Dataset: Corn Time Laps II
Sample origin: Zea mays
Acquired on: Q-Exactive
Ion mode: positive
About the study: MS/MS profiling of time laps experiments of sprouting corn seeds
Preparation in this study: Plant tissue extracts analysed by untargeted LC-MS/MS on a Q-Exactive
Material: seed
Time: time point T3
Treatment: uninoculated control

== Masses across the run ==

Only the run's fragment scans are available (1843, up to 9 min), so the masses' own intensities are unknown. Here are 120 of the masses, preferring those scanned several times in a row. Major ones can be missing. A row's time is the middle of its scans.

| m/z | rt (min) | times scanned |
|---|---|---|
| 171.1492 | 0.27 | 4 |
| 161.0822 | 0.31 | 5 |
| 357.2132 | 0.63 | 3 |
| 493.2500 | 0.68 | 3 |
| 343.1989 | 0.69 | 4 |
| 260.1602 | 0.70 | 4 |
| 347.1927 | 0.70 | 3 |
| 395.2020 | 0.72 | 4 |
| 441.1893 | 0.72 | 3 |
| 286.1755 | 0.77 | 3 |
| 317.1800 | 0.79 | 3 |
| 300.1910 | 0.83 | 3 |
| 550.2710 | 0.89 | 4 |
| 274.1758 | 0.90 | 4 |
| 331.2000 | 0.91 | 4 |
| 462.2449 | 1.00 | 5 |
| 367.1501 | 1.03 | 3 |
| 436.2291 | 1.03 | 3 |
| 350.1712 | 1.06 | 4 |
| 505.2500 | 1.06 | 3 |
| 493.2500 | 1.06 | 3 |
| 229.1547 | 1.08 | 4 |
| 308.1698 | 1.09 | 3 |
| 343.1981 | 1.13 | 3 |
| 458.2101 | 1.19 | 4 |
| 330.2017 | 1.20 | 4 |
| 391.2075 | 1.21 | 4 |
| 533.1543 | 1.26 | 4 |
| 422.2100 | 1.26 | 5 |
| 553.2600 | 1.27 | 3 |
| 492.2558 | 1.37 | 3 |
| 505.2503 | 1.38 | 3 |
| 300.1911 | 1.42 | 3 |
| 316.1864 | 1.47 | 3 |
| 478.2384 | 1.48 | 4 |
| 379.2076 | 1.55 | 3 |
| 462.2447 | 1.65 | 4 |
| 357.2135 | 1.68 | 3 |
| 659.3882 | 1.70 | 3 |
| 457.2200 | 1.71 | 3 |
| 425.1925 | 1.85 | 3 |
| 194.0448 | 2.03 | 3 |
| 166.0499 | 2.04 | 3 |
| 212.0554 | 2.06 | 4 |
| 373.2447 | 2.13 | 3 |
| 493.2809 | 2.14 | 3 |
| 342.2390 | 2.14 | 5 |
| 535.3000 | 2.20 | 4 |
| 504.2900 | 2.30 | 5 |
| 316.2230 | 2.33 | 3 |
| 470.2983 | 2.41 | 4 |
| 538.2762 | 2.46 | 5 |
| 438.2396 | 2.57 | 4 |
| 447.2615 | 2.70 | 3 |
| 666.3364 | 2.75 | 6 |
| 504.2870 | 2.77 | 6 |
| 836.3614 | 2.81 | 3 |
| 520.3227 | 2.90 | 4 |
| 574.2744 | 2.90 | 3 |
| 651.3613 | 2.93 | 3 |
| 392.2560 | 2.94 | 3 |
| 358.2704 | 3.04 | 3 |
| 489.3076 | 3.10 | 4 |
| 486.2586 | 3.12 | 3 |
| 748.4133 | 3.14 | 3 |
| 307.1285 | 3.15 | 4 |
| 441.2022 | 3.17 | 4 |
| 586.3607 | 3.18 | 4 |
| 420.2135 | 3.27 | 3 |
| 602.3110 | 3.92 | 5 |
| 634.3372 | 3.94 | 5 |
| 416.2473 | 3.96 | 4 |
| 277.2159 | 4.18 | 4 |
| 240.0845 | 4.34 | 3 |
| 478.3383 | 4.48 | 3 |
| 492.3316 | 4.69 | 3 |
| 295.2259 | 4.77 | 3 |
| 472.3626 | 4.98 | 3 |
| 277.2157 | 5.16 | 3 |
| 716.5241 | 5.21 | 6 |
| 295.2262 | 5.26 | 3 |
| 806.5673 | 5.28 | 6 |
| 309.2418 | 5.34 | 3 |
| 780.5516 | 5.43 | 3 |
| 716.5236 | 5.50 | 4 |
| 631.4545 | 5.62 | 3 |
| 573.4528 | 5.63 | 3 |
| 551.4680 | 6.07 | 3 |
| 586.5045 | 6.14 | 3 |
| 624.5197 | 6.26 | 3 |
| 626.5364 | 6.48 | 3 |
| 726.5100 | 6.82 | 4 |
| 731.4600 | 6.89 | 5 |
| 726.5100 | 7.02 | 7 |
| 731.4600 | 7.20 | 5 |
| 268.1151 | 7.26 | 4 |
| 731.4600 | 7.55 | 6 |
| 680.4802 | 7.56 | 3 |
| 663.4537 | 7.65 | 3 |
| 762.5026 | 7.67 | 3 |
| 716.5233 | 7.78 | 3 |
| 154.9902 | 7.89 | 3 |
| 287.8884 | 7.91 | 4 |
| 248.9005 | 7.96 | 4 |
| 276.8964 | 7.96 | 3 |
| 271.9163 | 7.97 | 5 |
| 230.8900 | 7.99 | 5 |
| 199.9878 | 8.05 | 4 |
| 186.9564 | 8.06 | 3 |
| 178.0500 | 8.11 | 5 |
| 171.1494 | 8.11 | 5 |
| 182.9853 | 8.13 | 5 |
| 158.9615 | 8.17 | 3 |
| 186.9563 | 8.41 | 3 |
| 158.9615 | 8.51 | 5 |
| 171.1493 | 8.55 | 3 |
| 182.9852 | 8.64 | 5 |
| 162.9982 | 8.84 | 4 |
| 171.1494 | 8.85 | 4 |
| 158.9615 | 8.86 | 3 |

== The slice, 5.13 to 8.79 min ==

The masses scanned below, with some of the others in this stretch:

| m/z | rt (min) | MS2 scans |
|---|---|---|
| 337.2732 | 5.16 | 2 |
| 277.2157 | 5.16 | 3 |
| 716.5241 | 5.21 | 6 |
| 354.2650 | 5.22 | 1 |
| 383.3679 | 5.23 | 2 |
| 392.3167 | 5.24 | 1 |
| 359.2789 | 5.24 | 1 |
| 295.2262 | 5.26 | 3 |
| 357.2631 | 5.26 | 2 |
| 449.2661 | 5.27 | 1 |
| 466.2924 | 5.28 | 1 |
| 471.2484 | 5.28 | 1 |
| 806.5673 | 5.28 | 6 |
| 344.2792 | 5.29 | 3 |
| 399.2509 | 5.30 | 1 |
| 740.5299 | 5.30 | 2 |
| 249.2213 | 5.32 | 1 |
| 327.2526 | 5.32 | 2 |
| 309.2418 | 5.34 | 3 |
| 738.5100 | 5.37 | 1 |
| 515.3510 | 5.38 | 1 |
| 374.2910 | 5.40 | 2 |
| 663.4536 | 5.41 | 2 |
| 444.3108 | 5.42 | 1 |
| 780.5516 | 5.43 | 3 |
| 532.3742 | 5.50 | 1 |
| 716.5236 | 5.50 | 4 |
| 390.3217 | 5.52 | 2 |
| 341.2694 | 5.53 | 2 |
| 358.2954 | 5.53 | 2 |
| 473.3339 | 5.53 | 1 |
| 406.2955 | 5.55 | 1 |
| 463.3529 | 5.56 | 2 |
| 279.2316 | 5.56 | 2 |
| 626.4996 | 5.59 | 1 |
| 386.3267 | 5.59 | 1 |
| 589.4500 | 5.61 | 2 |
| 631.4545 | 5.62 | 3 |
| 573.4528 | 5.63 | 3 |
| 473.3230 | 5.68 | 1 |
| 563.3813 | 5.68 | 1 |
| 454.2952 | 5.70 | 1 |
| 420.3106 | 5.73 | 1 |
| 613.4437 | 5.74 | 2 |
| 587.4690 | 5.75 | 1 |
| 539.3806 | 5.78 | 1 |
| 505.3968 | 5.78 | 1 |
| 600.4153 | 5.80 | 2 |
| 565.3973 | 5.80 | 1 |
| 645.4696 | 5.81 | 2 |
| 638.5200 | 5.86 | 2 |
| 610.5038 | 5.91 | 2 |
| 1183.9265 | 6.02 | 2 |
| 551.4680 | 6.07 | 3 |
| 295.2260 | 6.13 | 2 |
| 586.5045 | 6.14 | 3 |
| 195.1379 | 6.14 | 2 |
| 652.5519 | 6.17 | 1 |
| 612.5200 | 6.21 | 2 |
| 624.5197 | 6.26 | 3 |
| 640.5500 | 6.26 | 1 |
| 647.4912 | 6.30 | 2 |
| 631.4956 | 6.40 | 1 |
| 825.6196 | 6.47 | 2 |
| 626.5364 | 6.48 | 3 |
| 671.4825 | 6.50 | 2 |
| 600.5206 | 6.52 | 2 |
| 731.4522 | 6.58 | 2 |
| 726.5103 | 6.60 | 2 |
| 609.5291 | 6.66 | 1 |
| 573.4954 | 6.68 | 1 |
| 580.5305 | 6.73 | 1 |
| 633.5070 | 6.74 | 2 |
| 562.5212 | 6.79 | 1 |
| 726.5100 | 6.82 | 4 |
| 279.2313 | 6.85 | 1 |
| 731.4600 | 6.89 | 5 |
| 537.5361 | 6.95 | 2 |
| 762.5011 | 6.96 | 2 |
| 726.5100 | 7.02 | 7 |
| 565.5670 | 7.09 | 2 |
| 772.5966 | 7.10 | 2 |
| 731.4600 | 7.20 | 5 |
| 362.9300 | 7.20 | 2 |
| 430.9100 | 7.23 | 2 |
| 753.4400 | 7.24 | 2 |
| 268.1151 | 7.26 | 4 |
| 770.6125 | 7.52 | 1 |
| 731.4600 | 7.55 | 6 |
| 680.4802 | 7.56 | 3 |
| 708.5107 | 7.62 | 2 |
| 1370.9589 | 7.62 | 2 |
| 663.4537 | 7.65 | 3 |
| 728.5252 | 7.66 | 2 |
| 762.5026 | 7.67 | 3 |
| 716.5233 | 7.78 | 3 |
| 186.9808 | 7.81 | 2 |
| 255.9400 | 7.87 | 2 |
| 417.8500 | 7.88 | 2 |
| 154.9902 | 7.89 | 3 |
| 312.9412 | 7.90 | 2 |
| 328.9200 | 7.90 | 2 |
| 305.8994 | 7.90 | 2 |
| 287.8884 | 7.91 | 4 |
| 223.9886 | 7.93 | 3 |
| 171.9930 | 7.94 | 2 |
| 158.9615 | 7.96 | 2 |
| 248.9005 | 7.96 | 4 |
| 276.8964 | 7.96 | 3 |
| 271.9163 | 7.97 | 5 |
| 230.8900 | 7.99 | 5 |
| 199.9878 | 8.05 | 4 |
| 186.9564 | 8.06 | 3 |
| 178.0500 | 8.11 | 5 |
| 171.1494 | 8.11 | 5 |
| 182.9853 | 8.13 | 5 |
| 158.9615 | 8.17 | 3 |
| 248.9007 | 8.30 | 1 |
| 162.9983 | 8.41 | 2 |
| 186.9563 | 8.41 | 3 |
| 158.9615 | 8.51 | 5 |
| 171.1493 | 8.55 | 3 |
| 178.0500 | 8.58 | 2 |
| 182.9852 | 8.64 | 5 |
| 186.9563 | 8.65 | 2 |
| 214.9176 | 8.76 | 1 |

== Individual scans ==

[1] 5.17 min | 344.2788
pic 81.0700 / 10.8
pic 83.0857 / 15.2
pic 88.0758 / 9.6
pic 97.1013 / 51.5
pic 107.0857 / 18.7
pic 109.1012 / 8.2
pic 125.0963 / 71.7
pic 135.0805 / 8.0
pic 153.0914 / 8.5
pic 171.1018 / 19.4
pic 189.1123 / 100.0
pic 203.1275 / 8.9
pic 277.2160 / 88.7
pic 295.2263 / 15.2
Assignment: Composition C19H38NO4+; not identified further.
Peak formulas, by exact mass: 295.2263 C18H31O3+; 277.2160 C18H29O2+; 203.1275 C10H19O4+; 189.1123 C9H17O4+; 171.1018 C9H15O3+; 153.0914 C9H13O2+; 135.0805 C9H11O+; 125.0963 C8H13O+; 109.1012 C8H13+; 107.0857 C8H11+; 97.1013 C7H13+; 83.0857 C6H11+; 81.0700 C6H9+

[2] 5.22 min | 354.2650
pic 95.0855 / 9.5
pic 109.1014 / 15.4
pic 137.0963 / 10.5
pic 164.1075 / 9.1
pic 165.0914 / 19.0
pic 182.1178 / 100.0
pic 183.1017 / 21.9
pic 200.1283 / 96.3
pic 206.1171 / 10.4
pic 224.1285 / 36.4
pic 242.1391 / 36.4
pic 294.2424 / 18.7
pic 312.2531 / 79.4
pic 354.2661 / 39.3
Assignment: Composition C20H36NO4+; not identified further.
Peak formulas, by exact mass: 354.2661 C20H36NO4+ precursor; 312.2531 C18H34NO3+; 294.2424 C18H32NO2+; 242.1391 C12H20NO4+; 224.1285 C12H18NO3+; 200.1283 C10H18NO3+; 183.1017 C10H15O3+; 182.1178 C10H16NO2+; 165.0914 C10H13O2+; 164.1075 C10H14NO+; 137.0963 C9H13O+; 109.1014 C8H13+; 95.0855 C7H11+

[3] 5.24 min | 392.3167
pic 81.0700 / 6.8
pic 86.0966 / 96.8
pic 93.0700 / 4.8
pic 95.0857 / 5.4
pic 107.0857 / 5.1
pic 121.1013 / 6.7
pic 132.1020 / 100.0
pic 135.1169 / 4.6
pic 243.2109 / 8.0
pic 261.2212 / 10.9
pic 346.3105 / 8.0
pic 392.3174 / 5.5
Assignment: Ion C24H42NO3+, likely [M+H]+ of C24H41NO3; structure open. Likely class: Carboxylic acids and derivatives.
Peak formulas, by exact mass: 392.3174 C24H42NO3+ precursor; 346.3105 C23H40NO+; 261.2212 C18H29O+; 243.2109 C18H27+; 135.1169 C10H15+; 132.1020 C6H14NO2+; 121.1013 C9H13+; 107.0857 C8H11+; 95.0857 C7H11+; 93.0700 C7H9+; 86.0966 C5H12N+; 81.0700 C6H9+

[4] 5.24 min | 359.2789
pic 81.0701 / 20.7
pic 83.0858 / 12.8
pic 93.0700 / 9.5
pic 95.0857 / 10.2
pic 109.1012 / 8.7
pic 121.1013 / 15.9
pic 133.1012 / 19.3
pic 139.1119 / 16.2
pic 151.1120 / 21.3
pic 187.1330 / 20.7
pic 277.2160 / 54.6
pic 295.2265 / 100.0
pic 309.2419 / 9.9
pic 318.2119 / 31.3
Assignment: Ion C20H39O5+, likely [M+H]+ of C20H38O5; structure open.
Peak formulas, by exact mass: 309.2419 C19H33O3+; 295.2265 C18H31O3+; 277.2160 C18H29O2+; 187.1330 C10H19O3+; 151.1120 C10H15O+; 139.1119 C9H15O+; 133.1012 C10H13+; 121.1013 C9H13+; 109.1012 C8H13+; 95.0857 C7H11+; 93.0700 C7H9+; 83.0858 C6H11+; 81.0701 C6H9+

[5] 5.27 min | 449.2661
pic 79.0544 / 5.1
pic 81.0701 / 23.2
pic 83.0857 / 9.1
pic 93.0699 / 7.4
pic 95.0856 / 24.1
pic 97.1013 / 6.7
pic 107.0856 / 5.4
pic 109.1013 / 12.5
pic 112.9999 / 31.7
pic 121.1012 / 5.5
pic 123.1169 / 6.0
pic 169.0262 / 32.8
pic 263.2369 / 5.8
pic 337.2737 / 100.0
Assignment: Ion C22H42O7P+, likely [M+H]+ of C22H41O7P; structure open. Likely class: Glycerophospholipids.
Chance of each structure for C22H41O7P [M+H]+: CCCCCC=CCC=CCCCCCCCC(=O)OCC(O)COP(=O)(O)OC 44%; CCCCCC=CCC=CCCCCCCCC(=O)OC(CO)COP(=O)(O)OC (in silico) 5%; not listed 51%
Peak formulas, by exact mass: 337.2737 C21H37O3+; 263.2369 C18H31O+; 169.0262 C4H10O5P+; 123.1169 C9H15+; 121.1012 C9H13+; 112.9999 CH6O4P+; 109.1013 C8H13+; 107.0856 C8H11+; 97.1013 C7H13+; 95.0856 C7H11+; 93.0699 C7H9+; 83.0857 C6H11+; 81.0701 C6H9+; 79.0544 C6H7+

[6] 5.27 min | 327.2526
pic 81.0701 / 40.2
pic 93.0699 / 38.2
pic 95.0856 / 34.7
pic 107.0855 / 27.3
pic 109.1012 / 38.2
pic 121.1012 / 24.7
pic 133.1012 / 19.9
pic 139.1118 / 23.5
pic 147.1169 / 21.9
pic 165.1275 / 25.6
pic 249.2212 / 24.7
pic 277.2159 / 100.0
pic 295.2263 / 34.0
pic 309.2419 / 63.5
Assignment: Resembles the [M+H]+ spectrum of methyl (2E,6E,10R)-10,11-dihydroxy-3,7,11-trimethyldodeca-2,6-dienoate (COC(=O)C=C(C)CCC=C(C)CCC(O)C(C)(C)O, m/z 285.2060); the precursor differs by +C3H6. (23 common, 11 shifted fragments) So [M+H]+ of C19H34O4. The scaffold is a hypothesis.
Peak formulas, by exact mass: 309.2419 C19H33O3+; 295.2263 C18H31O3+; 277.2159 C18H29O2+; 249.2212 C17H29O+; 165.1275 C11H17O+; 147.1169 C11H15+; 133.1012 C10H13+; 121.1012 C9H13+; 109.1012 C8H13+; 107.0855 C8H11+; 95.0856 C7H11+; 93.0699 C7H9+; 81.0701 C6H9+

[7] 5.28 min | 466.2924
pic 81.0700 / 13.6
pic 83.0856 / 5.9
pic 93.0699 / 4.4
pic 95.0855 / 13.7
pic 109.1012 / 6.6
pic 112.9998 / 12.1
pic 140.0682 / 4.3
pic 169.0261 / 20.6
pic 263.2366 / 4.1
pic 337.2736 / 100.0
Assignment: Appears at about the same time as scan 5, and together they fit one molecule, C22H41O7P, as [M+H]+ there and [M+NH4]+ here. Tentatively CCCCCC=CCC=CCCCCCCCC(=O)OCC(O)COP(=O)(O)OC or a related isomer (C22H41O7P, [M+NH4]+). Likely class: Glycerophospholipids.
Peak formulas, by exact mass: 337.2736 C21H37O3+; 263.2366 C18H31O+; 169.0261 C4H10O5P+; 112.9998 CH6O4P+; 109.1012 C8H13+; 95.0855 C7H11+; 93.0699 C7H9+; 83.0856 C6H11+; 81.0700 C6H9+

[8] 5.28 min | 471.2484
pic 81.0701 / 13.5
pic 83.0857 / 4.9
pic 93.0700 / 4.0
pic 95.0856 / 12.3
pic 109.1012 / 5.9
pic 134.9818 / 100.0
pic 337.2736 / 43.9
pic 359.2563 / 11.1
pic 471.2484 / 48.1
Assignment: Comes out with scan 7, and the two masses fit one molecule, C22H41O7P, as [M+NH4]+ there and [M+Na]+ here. So this ion is probably C22H41NaO7P+.
Chance of each structure for C22H41O7P [M+Na]+: CCCCCC=CCC=CCCCCCCCC(=O)OCC(O)COP(=O)(O)OC 43%; CCCCCC=CCC=CCCCCCCCC(=O)OC(CO)COP(=O)(O)OC (in silico) 6%; not listed 51%
Peak formulas, by exact mass: 471.2484 C22H41NaO7P+ precursor; 359.2563 C21H36NaO3+; 337.2736 C21H37O3+; 134.9818 CH5NaO4P+; 109.1012 C8H13+; 95.0856 C7H11+; 93.0700 C7H9+; 83.0857 C6H11+; 81.0701 C6H9+

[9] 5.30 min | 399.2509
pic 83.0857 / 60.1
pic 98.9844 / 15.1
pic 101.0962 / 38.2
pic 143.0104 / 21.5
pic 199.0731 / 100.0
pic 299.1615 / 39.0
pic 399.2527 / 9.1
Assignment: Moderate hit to Tri(butoxyethyl)phosphate, CCCCOCCOP(=O)(OCCOCCCC)OCCOCCCC; C18H39O7P as [M+H]+. The formula is firmer than the structure. Class: Organic phosphoric acids and derivatives.
Peak formulas, by exact mass: 399.2527 C18H40O7P+ precursor; 299.1615 C12H28O6P+; 199.0731 C6H16O5P+; 143.0104 C2H8O5P+; 101.0962 C6H13O+; 98.9844 H4O4P+; 83.0857 C6H11+

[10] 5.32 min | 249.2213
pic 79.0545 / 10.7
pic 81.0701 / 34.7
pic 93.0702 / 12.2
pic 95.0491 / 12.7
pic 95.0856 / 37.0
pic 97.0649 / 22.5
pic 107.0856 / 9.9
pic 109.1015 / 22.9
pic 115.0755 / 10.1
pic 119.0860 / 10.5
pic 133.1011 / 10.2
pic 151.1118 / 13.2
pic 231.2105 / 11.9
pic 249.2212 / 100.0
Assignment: Composition C17H29O+; not identified further.
Peak formulas, by exact mass: 249.2212 C17H29O+ precursor; 231.2105 C17H27+; 151.1118 C10H15O+; 133.1011 C10H13+; 119.0860 C9H11+; 109.1015 C8H13+; 107.0856 C8H11+; 97.0649 C6H9O+; 95.0856 C7H11+; 95.0491 C6H7O+; 93.0702 C7H9+; 81.0701 C6H9+; 79.0545 C6H7+

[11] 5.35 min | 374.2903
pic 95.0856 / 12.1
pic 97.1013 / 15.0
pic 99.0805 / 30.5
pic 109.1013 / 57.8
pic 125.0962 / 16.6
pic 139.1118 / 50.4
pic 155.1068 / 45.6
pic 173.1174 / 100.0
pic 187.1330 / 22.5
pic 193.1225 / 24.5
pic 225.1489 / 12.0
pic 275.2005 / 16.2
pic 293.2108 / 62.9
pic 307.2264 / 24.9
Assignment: Ion C20H40NO5+, likely [M+NH4]+ of C20H36O5; structure open. Likely class: Fatty Acyls.
Peak formulas, by exact mass: 307.2264 C19H31O3+; 293.2108 C18H29O3+; 275.2005 C18H27O2+; 193.1225 C12H17O2+; 187.1330 C10H19O3+; 173.1174 C9H17O3+; 155.1068 C9H15O2+; 139.1118 C9H15O+; 125.0962 C8H13O+; 109.1013 C8H13+; 99.0805 C6H11O+; 97.1013 C7H13+; 95.0856 C7H11+

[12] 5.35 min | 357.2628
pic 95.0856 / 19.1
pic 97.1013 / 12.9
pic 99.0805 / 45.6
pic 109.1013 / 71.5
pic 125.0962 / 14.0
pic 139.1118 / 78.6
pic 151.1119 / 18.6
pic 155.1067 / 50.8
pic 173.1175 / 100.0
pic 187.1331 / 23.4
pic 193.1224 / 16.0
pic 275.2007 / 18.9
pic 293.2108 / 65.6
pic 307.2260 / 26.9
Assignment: Composition C20H37O5+; not identified further. This ion alone may not settle the call.
Peak formulas, by exact mass: 307.2260 C19H31O3+; 293.2108 C18H29O3+; 275.2007 C18H27O2+; 193.1224 C12H17O2+; 187.1331 C10H19O3+; 173.1175 C9H17O3+; 155.1067 C9H15O2+; 151.1119 C10H15O+; 139.1118 C9H15O+; 125.0962 C8H13O+; 109.1013 C8H13+; 99.0805 C6H11O+; 97.1013 C7H13+; 95.0856 C7H11+

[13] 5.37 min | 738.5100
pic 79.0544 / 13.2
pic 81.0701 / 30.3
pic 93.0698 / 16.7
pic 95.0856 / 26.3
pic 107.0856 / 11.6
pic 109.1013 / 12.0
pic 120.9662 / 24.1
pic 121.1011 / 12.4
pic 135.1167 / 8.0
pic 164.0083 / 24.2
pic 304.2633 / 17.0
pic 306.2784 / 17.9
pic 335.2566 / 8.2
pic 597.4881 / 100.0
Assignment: Lipid PE 36:5 (C41H72NO8P, [M+H]+); chains and positions are not fixed.
Peak formulas, by exact mass: 597.4881 C39H65O4+; 335.2566 C21H35O3+; 306.2784 C20H36NO+; 304.2633 C20H34NO+; 135.1167 C10H15+; 121.1011 C9H13+; 109.1013 C8H13+; 107.0856 C8H11+; 95.0856 C7H11+; 93.0698 C7H9+; 81.0701 C6H9+; 79.0544 C6H7+

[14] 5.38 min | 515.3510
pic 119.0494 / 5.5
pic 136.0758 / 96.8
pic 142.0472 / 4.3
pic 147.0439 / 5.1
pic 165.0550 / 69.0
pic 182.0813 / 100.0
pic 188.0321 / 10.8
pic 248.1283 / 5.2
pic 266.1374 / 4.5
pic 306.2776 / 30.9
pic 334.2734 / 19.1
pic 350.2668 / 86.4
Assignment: Ion C30H47N2O5+, likely [M+H]+ of C30H46N2O5; structure open. Likely class: Carboxylic acids and derivatives.
Chance of each structure for C30H46N2O5 [M+H]+: CCCCCC=CCC=CCCCCCCCC(=O)NC(C)C(=O)NC(Cc1ccc(O)cc1)C(=O)O (in silico) 12%; CCCCCC=CCC=CCCCCCCCC(=O)NC(Cc1ccc(O)cc1)C(=O)NC(C)C(=O)O (in silico) 3%; not listed 85%
Peak formulas, by exact mass: 334.2734 C21H36NO2+; 306.2776 C20H36NO+; 266.1374 C14H20NO4+; 248.1283 C14H18NO3+; 182.0813 C9H12NO3+; 165.0550 C9H9O3+; 147.0439 C9H7O2+; 136.0758 C8H10NO+; 119.0494 C8H7O+

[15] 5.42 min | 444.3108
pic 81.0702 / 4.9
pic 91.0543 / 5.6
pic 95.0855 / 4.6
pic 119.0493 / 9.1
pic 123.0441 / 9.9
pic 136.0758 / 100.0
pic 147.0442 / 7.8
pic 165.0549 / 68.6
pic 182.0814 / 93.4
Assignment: Lipid FA 18:2 amide of tyrosine (C27H41NO4, [M+H]+), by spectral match. Compound class: N-acyl amide.
Peak formulas, by exact mass: 182.0814 C9H12NO3+; 165.0549 C9H9O3+; 147.0442 C9H7O2+; 136.0758 C8H10NO+; 123.0441 C7H7O2+; 119.0493 C8H7O+; 95.0855 C7H11+; 91.0543 C7H7+; 81.0702 C6H9+

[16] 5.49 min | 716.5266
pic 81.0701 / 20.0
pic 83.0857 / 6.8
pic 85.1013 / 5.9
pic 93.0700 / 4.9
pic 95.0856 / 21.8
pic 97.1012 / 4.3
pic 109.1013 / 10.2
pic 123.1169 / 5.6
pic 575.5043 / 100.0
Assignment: Composition C39H75NO8P+; not identified further. Likely class: Glycerophospholipids.
Peak formulas, by exact mass: 575.5043 C37H67O4+; 123.1169 C9H15+; 109.1013 C8H13+; 97.1012 C7H13+; 95.0856 C7H11+; 93.0700 C7H9+; 85.1013 C6H13+; 83.0857 C6H11+; 81.0701 C6H9+

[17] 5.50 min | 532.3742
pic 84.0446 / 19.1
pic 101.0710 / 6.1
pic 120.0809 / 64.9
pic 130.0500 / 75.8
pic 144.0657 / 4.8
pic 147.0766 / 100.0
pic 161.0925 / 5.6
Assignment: Composition C30H50N3O5+; not identified further. Likely class: Carboxylic acids and derivatives.
Peak formulas, by exact mass: 161.0925 C6H13N2O3+; 147.0766 C5H11N2O3+; 144.0657 C6H10NO3+; 130.0500 C5H8NO3+; 120.0809 C8H10N+; 101.0710 C4H9N2O+; 84.0446 C4H6NO+

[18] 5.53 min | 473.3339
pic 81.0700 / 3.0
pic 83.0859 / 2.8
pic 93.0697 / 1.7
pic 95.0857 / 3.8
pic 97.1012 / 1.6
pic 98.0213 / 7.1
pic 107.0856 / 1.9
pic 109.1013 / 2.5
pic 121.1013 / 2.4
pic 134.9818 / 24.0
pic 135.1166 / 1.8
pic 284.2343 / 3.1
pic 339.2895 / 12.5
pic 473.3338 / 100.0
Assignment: Ion C26H46N2NaO4+, likely [M+Na]+ of C26H46N2O4; structure open. Likely class: Carboxylic acids and derivatives. This ion alone may not settle the call.
Peak formulas, by exact mass: 473.3338 C26H46N2NaO4+ precursor; 339.2895 C21H39O3+; 284.2343 C18H31NNa+; 135.1166 C10H15+; 121.1013 C9H13+; 109.1013 C8H13+; 107.0856 C8H11+; 98.0213 C2H5NNaO2+; 97.1012 C7H13+; 95.0857 C7H11+; 93.0697 C7H9+; 83.0859 C6H11+; 81.0700 C6H9+

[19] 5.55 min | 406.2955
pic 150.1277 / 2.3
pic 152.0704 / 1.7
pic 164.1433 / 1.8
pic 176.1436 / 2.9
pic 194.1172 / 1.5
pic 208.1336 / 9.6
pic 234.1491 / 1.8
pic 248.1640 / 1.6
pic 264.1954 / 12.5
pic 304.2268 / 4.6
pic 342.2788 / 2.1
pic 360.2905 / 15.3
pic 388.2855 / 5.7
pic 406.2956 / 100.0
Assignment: Ion C24H40NO4+, likely [M+H]+ of C24H39NO4; structure open.
Peak formulas, by exact mass: 406.2956 C24H40NO4+ precursor; 388.2855 C24H38NO3+; 360.2905 C23H38NO2+; 342.2788 C23H36NO+; 304.2268 C19H30NO2+; 264.1954 C16H26NO2+; 248.1640 C15H22NO2+; 234.1491 C14H20NO2+; 208.1336 C12H18NO2+; 194.1172 C11H16NO2+; 176.1436 C12H18N+; 164.1433 C11H18N+; 152.0704 C8H10NO2+; 150.1277 C10H16N+

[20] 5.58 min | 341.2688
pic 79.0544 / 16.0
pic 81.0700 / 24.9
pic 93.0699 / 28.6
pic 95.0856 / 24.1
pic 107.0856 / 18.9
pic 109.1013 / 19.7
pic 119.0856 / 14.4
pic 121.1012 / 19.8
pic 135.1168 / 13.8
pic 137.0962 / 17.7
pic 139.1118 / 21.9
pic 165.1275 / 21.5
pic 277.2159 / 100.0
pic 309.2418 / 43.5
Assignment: Ion C20H37O4+, likely [M+H]+ of C20H36O4; structure open.
Peak formulas, by exact mass: 309.2418 C19H33O3+; 277.2159 C18H29O2+; 165.1275 C11H17O+; 139.1118 C9H15O+; 137.0962 C9H13O+; 135.1168 C10H15+; 121.1012 C9H13+; 119.0856 C9H11+; 109.1013 C8H13+; 107.0856 C8H11+; 95.0856 C7H11+; 93.0699 C7H9+; 81.0700 C6H9+; 79.0544 C6H7+

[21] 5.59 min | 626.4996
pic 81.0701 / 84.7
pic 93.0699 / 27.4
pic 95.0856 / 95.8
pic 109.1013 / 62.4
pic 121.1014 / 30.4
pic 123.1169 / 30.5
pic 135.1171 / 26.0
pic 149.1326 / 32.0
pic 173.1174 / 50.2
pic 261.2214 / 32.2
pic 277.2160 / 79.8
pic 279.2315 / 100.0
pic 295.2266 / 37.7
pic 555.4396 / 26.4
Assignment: Ion C36H68NO7+, likely [M+NH4]+ of C36H64O7; structure open. Likely class: Fatty Acyls.
Peak formulas, by exact mass: 555.4396 C36H59O4+; 295.2266 C18H31O3+; 279.2315 C18H31O2+; 277.2160 C18H29O2+; 261.2214 C18H29O+; 173.1174 C9H17O3+; 149.1326 C11H17+; 135.1171 C10H15+; 123.1169 C9H15+; 121.1014 C9H13+; 109.1013 C8H13+; 95.0856 C7H11+; 93.0699 C7H9+; 81.0701 C6H9+

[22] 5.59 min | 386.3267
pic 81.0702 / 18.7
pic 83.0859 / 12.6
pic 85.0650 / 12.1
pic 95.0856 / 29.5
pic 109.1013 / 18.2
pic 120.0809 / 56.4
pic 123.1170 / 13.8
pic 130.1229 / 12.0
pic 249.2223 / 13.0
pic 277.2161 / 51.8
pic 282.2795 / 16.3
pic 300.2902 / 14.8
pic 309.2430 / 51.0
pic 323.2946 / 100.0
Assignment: Composition C22H44NO4+; not identified further.
Peak formulas, by exact mass: 323.2946 C21H39O2+; 309.2430 C19H33O3+; 300.2902 C18H38NO2+; 282.2795 C18H36NO+; 123.1170 C9H15+; 109.1013 C8H13+; 95.0856 C7H11+; 85.0650 C5H9O+; 83.0859 C6H11+; 81.0702 C6H9+

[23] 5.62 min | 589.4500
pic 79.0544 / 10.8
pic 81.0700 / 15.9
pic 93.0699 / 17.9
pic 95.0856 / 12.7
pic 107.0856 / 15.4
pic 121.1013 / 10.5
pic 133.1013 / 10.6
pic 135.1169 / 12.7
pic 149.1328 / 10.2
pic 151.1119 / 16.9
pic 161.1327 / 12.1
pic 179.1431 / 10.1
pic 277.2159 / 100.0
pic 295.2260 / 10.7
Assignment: Composition C36H61O6+; not identified further.
Peak formulas, by exact mass: 295.2260 C18H31O3+; 277.2159 C18H29O2+; 179.1431 C12H19O+; 161.1327 C12H17+; 151.1119 C10H15O+; 149.1328 C11H17+; 135.1169 C10H15+; 133.1013 C10H13+; 121.1013 C9H13+; 107.0856 C8H11+; 95.0856 C7H11+; 93.0699 C7H9+; 81.0700 C6H9+; 79.0544 C6H7+

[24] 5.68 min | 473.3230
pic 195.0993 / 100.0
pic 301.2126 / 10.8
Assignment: Ion formula probably C27H46NaO5+.
Peak formulas, by exact mass: 301.2126 C18H30NaO2+; 195.0993 C9H16NaO3+

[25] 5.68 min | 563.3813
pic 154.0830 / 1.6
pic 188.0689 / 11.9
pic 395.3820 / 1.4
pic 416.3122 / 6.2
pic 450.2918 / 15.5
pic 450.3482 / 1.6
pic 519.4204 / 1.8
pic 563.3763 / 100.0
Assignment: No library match. Formula candidates: C28H56N2O7P+ 0.30.

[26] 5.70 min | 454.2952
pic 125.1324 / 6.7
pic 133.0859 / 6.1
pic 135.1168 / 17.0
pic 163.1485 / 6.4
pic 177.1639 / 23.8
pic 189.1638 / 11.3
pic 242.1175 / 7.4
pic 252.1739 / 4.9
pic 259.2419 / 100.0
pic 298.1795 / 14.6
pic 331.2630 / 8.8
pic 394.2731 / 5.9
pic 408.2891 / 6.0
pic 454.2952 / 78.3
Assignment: Composition C28H40NO4+; not identified further.
Peak formulas, by exact mass: 454.2952 C28H40NO4+ precursor; 408.2891 C27H38NO2+; 394.2731 C26H36NO2+; 331.2630 C22H35O2+; 298.1795 C19H24NO2+; 259.2419 C19H31+; 252.1739 C18H22N+; 242.1175 C15H16NO2+; 189.1638 C14H21+; 177.1639 C13H21+; 163.1485 C12H19+; 135.1168 C10H15+; 125.1324 C9H17+

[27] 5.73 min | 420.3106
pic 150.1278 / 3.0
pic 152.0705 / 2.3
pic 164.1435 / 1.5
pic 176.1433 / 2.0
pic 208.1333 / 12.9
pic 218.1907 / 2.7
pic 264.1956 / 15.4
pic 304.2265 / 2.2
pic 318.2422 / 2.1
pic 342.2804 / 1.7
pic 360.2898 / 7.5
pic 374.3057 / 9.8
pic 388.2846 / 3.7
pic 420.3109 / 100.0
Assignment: Ion C25H42NO4+, likely [M+H]+ of C25H41NO4; structure open.
Peak formulas, by exact mass: 420.3109 C25H42NO4+ precursor; 388.2846 C24H38NO3+; 374.3057 C24H40NO2+; 360.2898 C23H38NO2+; 342.2804 C23H36NO+; 318.2422 C20H32NO2+; 304.2265 C19H30NO2+; 264.1956 C16H26NO2+; 218.1907 C15H24N+; 208.1333 C12H18NO2+; 176.1433 C12H18N+; 164.1435 C11H18N+; 152.0705 C8H10NO2+; 150.1278 C10H16N+

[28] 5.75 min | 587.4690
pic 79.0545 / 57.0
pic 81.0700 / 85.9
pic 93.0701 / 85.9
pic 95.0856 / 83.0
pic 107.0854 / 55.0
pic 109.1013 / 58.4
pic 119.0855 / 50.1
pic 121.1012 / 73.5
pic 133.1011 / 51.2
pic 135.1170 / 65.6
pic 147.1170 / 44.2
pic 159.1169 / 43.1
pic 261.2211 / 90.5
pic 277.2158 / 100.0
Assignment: Ion C37H63O5+; neutral C37H62O5, RDBE 7; structure open.
Peak formulas, by exact mass: 277.2158 C18H29O2+; 261.2211 C18H29O+; 159.1169 C12H15+; 147.1170 C11H15+; 135.1170 C10H15+; 133.1011 C10H13+; 121.1012 C9H13+; 119.0855 C9H11+; 109.1013 C8H13+; 107.0854 C8H11+; 95.0856 C7H11+; 93.0701 C7H9+; 81.0700 C6H9+; 79.0545 C6H7+

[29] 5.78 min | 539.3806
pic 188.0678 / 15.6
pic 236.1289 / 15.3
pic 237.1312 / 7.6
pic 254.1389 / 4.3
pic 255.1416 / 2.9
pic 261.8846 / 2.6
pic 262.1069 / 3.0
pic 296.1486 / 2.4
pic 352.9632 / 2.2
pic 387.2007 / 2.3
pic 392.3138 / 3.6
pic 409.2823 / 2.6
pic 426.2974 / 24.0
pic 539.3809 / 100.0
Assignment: Ion C31H52N2NaO4+, likely [M+Na]+ of C31H52N2O4; structure open. Likely class: Carboxylic acids and derivatives.
Peak formulas, by exact mass: 539.3809 C31H52N2NaO4+ precursor; 426.2974 C25H41NNaO3+; 409.2823 C24H38N2NaO2+; 262.1069 C14H16NO4+; 254.1389 C13H20NO4+; 236.1289 C13H18NO3+; 188.0678 C9H11NNaO2+

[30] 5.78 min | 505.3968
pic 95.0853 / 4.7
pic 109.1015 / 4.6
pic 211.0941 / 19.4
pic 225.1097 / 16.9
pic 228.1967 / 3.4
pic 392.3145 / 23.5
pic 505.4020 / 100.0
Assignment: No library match. No formula scored well. Small ions: 109.1015 C8H13+, 95.0853 C7H11+.

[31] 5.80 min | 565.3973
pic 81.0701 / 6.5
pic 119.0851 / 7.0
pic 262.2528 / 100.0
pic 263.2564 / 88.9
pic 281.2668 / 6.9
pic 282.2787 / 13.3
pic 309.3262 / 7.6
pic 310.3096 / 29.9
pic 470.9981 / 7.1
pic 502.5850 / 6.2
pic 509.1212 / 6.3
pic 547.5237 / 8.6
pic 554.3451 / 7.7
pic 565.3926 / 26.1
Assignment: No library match. No formula scored well. Small ions: 119.0851 C9H11+, 81.0701 C6H9+.

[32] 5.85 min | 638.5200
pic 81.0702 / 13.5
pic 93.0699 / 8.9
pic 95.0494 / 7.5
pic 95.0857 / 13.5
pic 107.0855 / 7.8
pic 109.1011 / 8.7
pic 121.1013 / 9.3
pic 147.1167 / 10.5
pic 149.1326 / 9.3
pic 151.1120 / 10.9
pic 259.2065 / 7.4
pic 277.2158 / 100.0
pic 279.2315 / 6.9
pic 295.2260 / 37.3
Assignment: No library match. Formula candidates: C34H72NO9+ 0.66. The first would be C34H68O9 as [M+NH4]+. If C34H72NO9+: fragments: 295.2260 C18H31O3+, 279.2315 C18H31O2+, 277.2158 C18H29O2+, 259.2065 C18H27O+, 151.1120 C10H15O+, 149.1326 C11H17+, 147.1167 C11H15+, 121.1013 C9H13+, 109.1011 C8H13+, 107.0855 C8H11+, 95.0857 C7H11+, 95.0494 C6H7O+, 93.0699 C7H9+, 81.0702 C6H9+.

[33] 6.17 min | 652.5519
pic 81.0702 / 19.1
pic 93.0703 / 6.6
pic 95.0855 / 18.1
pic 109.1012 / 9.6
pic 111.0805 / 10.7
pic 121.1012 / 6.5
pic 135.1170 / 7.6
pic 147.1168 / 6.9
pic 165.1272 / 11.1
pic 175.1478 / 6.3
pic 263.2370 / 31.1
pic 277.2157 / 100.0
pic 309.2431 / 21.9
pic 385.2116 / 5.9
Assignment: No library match. Formula candidates: C39H74NO6+ 0.75. The first would be C39H70O6 as [M+NH4]+. If C39H74NO6+: peaks explained: 309.2431 C19H33O3+, 277.2157 C18H29O2+, 263.2370 C18H31O+, 175.1478 C13H19+, 165.1272 C11H17O+, 147.1168 C11H15+, 135.1170 C10H15+, 121.1012 C9H13+, 111.0805 C7H11O+, 109.1012 C8H13+, 95.0855 C7H11+, 93.0703 C7H9+, 81.0702 C6H9+.

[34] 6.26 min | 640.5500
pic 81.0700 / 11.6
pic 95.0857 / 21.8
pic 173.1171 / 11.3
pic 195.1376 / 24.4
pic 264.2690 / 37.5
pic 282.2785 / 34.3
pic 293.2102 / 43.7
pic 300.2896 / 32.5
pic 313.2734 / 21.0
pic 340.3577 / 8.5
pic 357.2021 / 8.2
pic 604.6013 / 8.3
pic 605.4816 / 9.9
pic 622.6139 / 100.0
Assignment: Ion formula probably C38H74NO6+.
Peak formulas, by exact mass: 340.3577 C22H46NO+; 313.2734 C19H37O3+; 300.2896 C18H38NO2+; 293.2102 C18H29O3+; 282.2785 C18H36NO+; 264.2690 C18H34N+; 195.1376 C12H19O2+; 173.1171 C9H17O3+; 95.0857 C7H11+; 81.0700 C6H9+

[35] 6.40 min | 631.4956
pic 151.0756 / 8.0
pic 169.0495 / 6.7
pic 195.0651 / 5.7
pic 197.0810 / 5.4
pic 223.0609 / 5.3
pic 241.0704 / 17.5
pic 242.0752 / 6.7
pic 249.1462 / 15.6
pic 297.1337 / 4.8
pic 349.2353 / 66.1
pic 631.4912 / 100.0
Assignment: Ion formula probably C35H68NO8+. What was isolated is the M+1 isotope of that ion.

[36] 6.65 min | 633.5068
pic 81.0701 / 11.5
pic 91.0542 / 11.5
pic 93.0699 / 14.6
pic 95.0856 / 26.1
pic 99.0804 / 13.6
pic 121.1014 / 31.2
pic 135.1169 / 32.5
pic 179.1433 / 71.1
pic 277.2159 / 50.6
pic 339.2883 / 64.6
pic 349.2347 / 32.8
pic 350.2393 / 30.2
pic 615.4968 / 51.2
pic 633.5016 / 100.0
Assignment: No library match. Formula candidates: C34H69N2O8+ 0.48; C37H70NaO6+ 0.29. Losses from the precursor: H2O to 615.4968. Small ions: 135.1169 C10H15+, 121.1014 C9H13+, 95.0856 C7H11+, 93.0699 C7H9+, 91.0542 C7H7+, 81.0701 C6H9+. Possible markers: 91.0542 (benzyl or tropylium).

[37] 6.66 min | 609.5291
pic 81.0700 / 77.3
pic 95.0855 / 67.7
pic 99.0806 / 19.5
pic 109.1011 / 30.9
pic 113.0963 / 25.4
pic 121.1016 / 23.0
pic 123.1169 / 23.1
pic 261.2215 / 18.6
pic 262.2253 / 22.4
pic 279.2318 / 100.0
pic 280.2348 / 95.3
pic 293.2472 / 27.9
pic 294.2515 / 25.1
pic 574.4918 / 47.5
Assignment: Ion C37H70NO5+, likely [M+NH4]+ of C37H66O5; structure open. What was isolated is the M+1 isotope of that ion.

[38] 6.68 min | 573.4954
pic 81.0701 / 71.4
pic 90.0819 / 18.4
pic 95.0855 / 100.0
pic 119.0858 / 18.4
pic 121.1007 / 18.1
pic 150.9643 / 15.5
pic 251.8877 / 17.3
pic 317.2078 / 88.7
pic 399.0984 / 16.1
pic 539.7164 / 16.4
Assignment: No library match. No formula scored well. Small ions: 121.1007 C9H13+, 119.0858 C9H11+, 95.0855 C7H11+, 81.0701 C6H9+.

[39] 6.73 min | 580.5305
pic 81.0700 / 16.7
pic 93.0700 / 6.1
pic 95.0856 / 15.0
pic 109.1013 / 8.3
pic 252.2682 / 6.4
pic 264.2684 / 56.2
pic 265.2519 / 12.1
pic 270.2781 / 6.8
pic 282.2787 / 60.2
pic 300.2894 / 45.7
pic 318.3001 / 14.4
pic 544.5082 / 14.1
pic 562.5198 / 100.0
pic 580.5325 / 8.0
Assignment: Tentatively the lipid Cer 36:2;O3 (C36H69NO4, [M+H]+).
Peak formulas, by exact mass: 580.5325 C36H70NO4+ precursor; 562.5198 C36H68NO3+; 544.5082 C36H66NO2+; 318.3001 C18H40NO3+; 300.2894 C18H38NO2+; 282.2787 C18H36NO+; 270.2781 C17H36NO+; 265.2519 C18H33O+; 264.2684 C18H34N+; 252.2682 C17H34N+; 109.1013 C8H13+; 95.0856 C7H11+; 93.0700 C7H9+; 81.0700 C6H9+

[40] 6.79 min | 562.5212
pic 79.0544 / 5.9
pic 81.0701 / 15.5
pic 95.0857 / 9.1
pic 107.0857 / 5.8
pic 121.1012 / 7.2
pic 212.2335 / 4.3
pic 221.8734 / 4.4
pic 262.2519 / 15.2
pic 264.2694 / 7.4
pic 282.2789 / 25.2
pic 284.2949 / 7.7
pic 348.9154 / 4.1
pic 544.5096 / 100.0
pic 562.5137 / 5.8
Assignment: Elutes with scan 39, and the two masses fit one molecule, C36H69NO4, as [M+H]+ there and [M+H-H2O]+ here. So this ion is probably C36H68NO3+.
Peak formulas, by exact mass: 562.5137 C36H68NO3+ precursor; 544.5096 C36H66NO2+; 284.2949 C18H38NO+; 282.2789 C18H36NO+; 264.2694 C18H34N+; 262.2519 C18H32N+; 121.1012 C9H13+; 107.0857 C8H11+; 95.0857 C7H11+; 81.0701 C6H9+; 79.0544 C6H7+

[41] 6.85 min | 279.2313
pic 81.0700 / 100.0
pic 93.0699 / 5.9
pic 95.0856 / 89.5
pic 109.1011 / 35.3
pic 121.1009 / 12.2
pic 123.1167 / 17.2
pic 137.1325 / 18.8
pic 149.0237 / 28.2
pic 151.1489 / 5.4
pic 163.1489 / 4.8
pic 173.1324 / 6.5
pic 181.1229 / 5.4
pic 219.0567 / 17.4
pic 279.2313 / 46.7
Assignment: Composition C18H31O2+; not identified further. Likely class: Fatty Acyls.
Peak formulas, by exact mass: 279.2313 C18H31O2+ precursor; 181.1229 C11H17O2+; 163.1489 C12H19+; 151.1489 C11H19+; 137.1325 C10H17+; 123.1167 C9H15+; 121.1009 C9H13+; 109.1011 C8H13+; 95.0856 C7H11+; 93.0699 C7H9+; 81.0700 C6H9+

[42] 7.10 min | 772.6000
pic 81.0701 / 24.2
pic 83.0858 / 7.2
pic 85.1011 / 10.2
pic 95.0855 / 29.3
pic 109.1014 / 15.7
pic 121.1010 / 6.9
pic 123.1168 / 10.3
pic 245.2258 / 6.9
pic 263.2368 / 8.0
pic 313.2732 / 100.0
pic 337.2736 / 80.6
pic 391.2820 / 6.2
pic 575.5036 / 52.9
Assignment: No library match. No formula scored well. Small ions: 123.1168 C9H15+, 121.1010 C9H13+, 109.1014 C8H13+, 95.0855 C7H11+, 85.1011 C6H13+, 83.0858 C6H11+, 81.0701 C6H9+.

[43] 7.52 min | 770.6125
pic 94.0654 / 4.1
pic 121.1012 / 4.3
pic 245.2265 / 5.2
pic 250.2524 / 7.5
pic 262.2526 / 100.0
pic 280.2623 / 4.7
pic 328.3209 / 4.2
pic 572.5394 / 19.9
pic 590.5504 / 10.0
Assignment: Ion C44H84NO9+, likely [M+H]+ of C44H83NO9; structure open. Likely class: Sphingolipids.
Peak formulas, by exact mass: 590.5504 C38H72NO3+; 572.5394 C38H70NO2+; 328.3209 C20H42NO2+; 280.2623 C18H34NO+; 262.2526 C18H32N+; 250.2524 C17H32N+; 245.2265 C18H29+; 121.1012 C9H13+; 94.0654 C6H8N+

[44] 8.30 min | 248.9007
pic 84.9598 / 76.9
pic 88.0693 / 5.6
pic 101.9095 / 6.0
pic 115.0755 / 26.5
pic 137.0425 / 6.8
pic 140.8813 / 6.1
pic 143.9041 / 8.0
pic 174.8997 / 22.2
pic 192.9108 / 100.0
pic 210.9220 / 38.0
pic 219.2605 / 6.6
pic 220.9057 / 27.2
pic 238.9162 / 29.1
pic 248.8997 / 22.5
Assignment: Reads as inorganic or metal-containing ion.

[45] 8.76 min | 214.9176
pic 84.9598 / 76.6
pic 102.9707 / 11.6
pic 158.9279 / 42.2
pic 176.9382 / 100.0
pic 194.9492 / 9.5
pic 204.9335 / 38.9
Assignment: Reads as inorganic or metal-containing ion.

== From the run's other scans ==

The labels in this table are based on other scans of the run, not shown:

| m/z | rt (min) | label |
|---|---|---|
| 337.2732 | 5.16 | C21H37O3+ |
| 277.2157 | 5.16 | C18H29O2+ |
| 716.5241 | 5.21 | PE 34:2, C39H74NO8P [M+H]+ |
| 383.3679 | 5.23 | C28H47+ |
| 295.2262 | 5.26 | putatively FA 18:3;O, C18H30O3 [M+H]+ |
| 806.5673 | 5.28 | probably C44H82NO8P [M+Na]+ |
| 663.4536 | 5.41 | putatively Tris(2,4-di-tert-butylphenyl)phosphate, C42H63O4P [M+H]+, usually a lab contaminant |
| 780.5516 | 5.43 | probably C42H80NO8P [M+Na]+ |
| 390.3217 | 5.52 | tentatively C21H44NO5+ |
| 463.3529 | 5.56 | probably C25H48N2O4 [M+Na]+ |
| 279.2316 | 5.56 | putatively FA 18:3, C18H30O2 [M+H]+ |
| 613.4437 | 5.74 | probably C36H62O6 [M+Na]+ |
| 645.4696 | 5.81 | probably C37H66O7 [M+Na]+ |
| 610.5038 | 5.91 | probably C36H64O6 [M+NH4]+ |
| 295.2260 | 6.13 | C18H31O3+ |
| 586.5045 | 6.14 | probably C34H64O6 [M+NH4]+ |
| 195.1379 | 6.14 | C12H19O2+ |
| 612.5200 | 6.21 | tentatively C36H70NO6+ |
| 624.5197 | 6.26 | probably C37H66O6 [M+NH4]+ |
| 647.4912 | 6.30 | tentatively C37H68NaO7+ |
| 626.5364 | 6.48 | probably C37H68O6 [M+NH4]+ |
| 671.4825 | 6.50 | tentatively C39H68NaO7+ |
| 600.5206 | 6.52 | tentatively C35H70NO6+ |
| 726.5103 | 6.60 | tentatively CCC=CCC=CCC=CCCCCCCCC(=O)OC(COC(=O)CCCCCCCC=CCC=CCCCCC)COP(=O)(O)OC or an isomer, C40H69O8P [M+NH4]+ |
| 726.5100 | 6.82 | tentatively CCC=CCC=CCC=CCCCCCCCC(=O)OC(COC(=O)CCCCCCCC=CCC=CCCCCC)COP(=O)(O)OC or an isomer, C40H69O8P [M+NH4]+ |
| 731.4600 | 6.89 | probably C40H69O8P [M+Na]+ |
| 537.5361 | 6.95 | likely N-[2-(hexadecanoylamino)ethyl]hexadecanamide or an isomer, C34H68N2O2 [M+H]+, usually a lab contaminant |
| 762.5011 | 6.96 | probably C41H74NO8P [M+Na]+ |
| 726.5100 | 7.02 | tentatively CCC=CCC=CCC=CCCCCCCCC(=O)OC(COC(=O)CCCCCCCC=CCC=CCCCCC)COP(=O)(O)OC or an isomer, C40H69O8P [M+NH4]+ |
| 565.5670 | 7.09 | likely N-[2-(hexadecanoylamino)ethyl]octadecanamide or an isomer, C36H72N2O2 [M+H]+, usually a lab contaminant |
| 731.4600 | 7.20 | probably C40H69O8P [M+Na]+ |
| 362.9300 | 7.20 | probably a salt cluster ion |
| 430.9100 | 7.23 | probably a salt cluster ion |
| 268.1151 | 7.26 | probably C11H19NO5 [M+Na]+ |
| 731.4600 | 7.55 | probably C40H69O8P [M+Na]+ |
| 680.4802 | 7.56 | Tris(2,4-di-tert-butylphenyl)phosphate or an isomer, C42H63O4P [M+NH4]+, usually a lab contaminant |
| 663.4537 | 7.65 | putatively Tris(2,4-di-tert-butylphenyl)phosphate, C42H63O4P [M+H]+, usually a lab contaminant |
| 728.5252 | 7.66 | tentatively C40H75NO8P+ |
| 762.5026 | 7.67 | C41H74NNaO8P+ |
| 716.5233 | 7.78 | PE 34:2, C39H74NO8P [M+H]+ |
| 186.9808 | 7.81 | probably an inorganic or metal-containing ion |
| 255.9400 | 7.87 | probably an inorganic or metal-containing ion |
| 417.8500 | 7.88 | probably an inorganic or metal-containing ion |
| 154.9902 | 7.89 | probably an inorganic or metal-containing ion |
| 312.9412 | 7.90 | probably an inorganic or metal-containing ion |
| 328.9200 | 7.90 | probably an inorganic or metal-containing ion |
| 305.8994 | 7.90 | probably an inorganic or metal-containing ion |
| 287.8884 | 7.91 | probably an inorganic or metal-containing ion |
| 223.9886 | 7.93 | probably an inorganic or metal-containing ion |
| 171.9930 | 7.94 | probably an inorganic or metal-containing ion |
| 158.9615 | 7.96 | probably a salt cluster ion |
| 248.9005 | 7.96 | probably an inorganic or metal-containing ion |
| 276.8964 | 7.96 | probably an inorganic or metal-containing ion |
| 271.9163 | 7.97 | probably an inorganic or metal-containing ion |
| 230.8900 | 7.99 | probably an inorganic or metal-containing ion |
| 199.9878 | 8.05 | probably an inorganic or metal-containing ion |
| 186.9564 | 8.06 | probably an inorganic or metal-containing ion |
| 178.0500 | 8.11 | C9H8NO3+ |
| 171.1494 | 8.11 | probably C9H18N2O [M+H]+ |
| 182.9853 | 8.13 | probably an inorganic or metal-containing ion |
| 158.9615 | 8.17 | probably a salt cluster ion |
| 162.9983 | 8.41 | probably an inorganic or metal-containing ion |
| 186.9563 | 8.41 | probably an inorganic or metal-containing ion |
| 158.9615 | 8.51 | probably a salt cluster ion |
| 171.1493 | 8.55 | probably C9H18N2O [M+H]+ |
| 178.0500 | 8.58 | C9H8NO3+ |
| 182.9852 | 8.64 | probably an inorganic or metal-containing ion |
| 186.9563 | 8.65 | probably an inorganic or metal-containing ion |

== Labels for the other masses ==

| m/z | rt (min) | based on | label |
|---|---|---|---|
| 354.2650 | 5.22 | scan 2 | C20H36NO4+ |
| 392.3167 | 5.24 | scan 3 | probably C24H41NO3 [M+H]+ |
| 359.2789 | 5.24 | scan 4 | probably C20H38O5 [M+H]+ |
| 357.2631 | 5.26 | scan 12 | probably C20H37O5+ |
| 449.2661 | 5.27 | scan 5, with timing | probably [M+H]+ of the molecule that gives 466.2924 (tentatively CCCCCC=CCC=CCCCCCCCC(=O)OCC(O)COP(=O)(O)OC or an isomer) |
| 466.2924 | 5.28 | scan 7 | tentatively CCCCCC=CCC=CCCCCCCCC(=O)OCC(O)COP(=O)(O)OC or an isomer, C22H41O7P [M+NH4]+ |
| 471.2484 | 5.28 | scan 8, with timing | probably [M+Na]+ of the molecule that gives 466.2924 (tentatively CCCCCC=CCC=CCCCCCCCC(=O)OCC(O)COP(=O)(O)OC or an isomer) |
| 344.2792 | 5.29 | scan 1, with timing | probably [M+NH4]+ of the molecule that gives 327.2526 (C19H34O4) |
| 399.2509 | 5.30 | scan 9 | tentatively Tri(butoxyethyl)phosphate or an isomer, C18H39O7P [M+H]+, usually a lab contaminant |
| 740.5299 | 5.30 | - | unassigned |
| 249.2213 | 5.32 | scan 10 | C17H29O+ |
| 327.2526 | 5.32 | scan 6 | probably C19H34O4 [M+H]+ |
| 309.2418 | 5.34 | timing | probably [M+H-H2O]+ of the molecule that gives 327.2526 (C19H34O4) |
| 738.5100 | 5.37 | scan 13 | PE 36:5, C41H72NO8P [M+H]+ |
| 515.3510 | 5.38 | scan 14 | probably C30H46N2O5 [M+H]+ |
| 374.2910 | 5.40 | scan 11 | probably C20H36O5 [M+NH4]+ |
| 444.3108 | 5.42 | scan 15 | putatively FA 18:2 amide of tyrosine, C27H41NO4 [M+H]+ |
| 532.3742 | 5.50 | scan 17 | C30H50N3O5+ |
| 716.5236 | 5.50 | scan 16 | C39H75NO8P+ |
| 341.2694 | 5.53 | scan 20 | probably C20H36O4 [M+H]+ |
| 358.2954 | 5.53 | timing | probably [M+NH4]+ of the molecule that gives 341.2694 (C20H36O4) |
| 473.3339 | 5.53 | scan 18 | probably C26H46N2O4 [M+Na]+ |
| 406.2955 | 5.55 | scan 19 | probably C24H39NO4 [M+H]+ |
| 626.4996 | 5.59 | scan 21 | probably C36H64O7 [M+NH4]+ |
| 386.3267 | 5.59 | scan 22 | C22H44NO4+ |
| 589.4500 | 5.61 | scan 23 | C36H61O6+ |
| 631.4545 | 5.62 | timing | probably [M+Na]+ of the molecule that gives 626.4996 (C36H64O7) |
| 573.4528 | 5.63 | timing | probably [M+H-2H2O]+ of the molecule that gives 626.4996 (C36H64O7) |
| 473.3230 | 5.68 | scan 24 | tentatively C27H46NaO5+ |
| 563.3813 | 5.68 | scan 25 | unassigned |
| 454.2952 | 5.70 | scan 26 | C28H40NO4+ |
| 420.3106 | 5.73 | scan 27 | probably C25H41NO4 [M+H]+ |
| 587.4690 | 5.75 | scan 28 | C37H63O5+ |
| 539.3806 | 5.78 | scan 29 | probably C31H52N2O4 [M+Na]+ |
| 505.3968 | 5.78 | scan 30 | unassigned |
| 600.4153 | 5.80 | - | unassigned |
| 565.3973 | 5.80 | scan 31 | unassigned |
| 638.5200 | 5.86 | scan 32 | unassigned |
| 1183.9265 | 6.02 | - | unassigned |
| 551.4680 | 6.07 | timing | probably [M+H-H2O]+ of the molecule that gives 586.5045 (C34H64O6) |
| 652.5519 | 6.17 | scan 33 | unassigned |
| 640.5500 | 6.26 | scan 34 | tentatively C38H74NO6+ |
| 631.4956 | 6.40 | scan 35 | perhaps an isotope peak of C35H68NO8+ |
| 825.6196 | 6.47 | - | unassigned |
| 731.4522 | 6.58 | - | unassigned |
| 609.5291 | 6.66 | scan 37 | perhaps an isotope peak of C37H70NO5+ |
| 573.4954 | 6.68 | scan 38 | unassigned |
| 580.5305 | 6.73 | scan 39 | tentatively Cer 36:2;O3, C36H69NO4 [M+H]+ |
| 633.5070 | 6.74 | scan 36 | unassigned |
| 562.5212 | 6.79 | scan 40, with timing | probably [M+H-H2O]+ of the molecule that gives 580.5305 (tentatively Cer 36:2;O3) |
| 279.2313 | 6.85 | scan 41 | C18H31O2+ |
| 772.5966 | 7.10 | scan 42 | unassigned |
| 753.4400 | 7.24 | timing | probably [M+2Na-H]+ of the molecule that gives 731.4600 (C40H69O8P) |
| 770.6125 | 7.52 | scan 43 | probably C44H83NO9 [M+H]+ |
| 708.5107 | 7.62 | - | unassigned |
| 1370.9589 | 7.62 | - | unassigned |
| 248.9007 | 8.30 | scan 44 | probably an inorganic or metal-containing ion |
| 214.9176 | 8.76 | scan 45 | probably an inorganic or metal-containing ion |

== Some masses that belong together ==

- At 5.28 min, 3 masses probably come from one molecule, tentatively CCCCCC=CCC=CCCCCCCCC(=O)OCC(O)COP(=O)(O)OC or an isomer (C22H41O7P): 466.2924 [M+NH4]+, 449.2661 [M+H]+ and 471.2484 [M+Na]+.
- At 5.32 min, 3 masses probably come from one molecule, C19H34O4: 327.2526 [M+H]+, 344.2792 [M+NH4]+ and 309.2418 [M+H-H2O]+.
- At 5.53 min, 2 masses probably come from one molecule, C20H36O4: 341.2694 [M+H]+ and 358.2954 [M+NH4]+.
- At 5.59 min, 3 masses probably come from one molecule, C36H64O7: 626.4996 [M+NH4]+, 631.4545 [M+Na]+ and 573.4528 [M+H-2H2O]+.
- At 6.14 min, 2 masses probably come from one molecule, C34H64O6: 586.5045 [M+NH4]+ and 551.4680 [M+H-H2O]+.
- At 6.73 min, 2 masses probably come from one molecule, tentatively Cer 36:2;O3 (C36H69NO4): 580.5305 [M+H]+ and 562.5212 [M+H-H2O]+.
- At 7.20 min, 2 masses probably come from one molecule, C40H69O8P: 731.4600 [M+Na]+ and 753.4400 [M+2Na-H]+.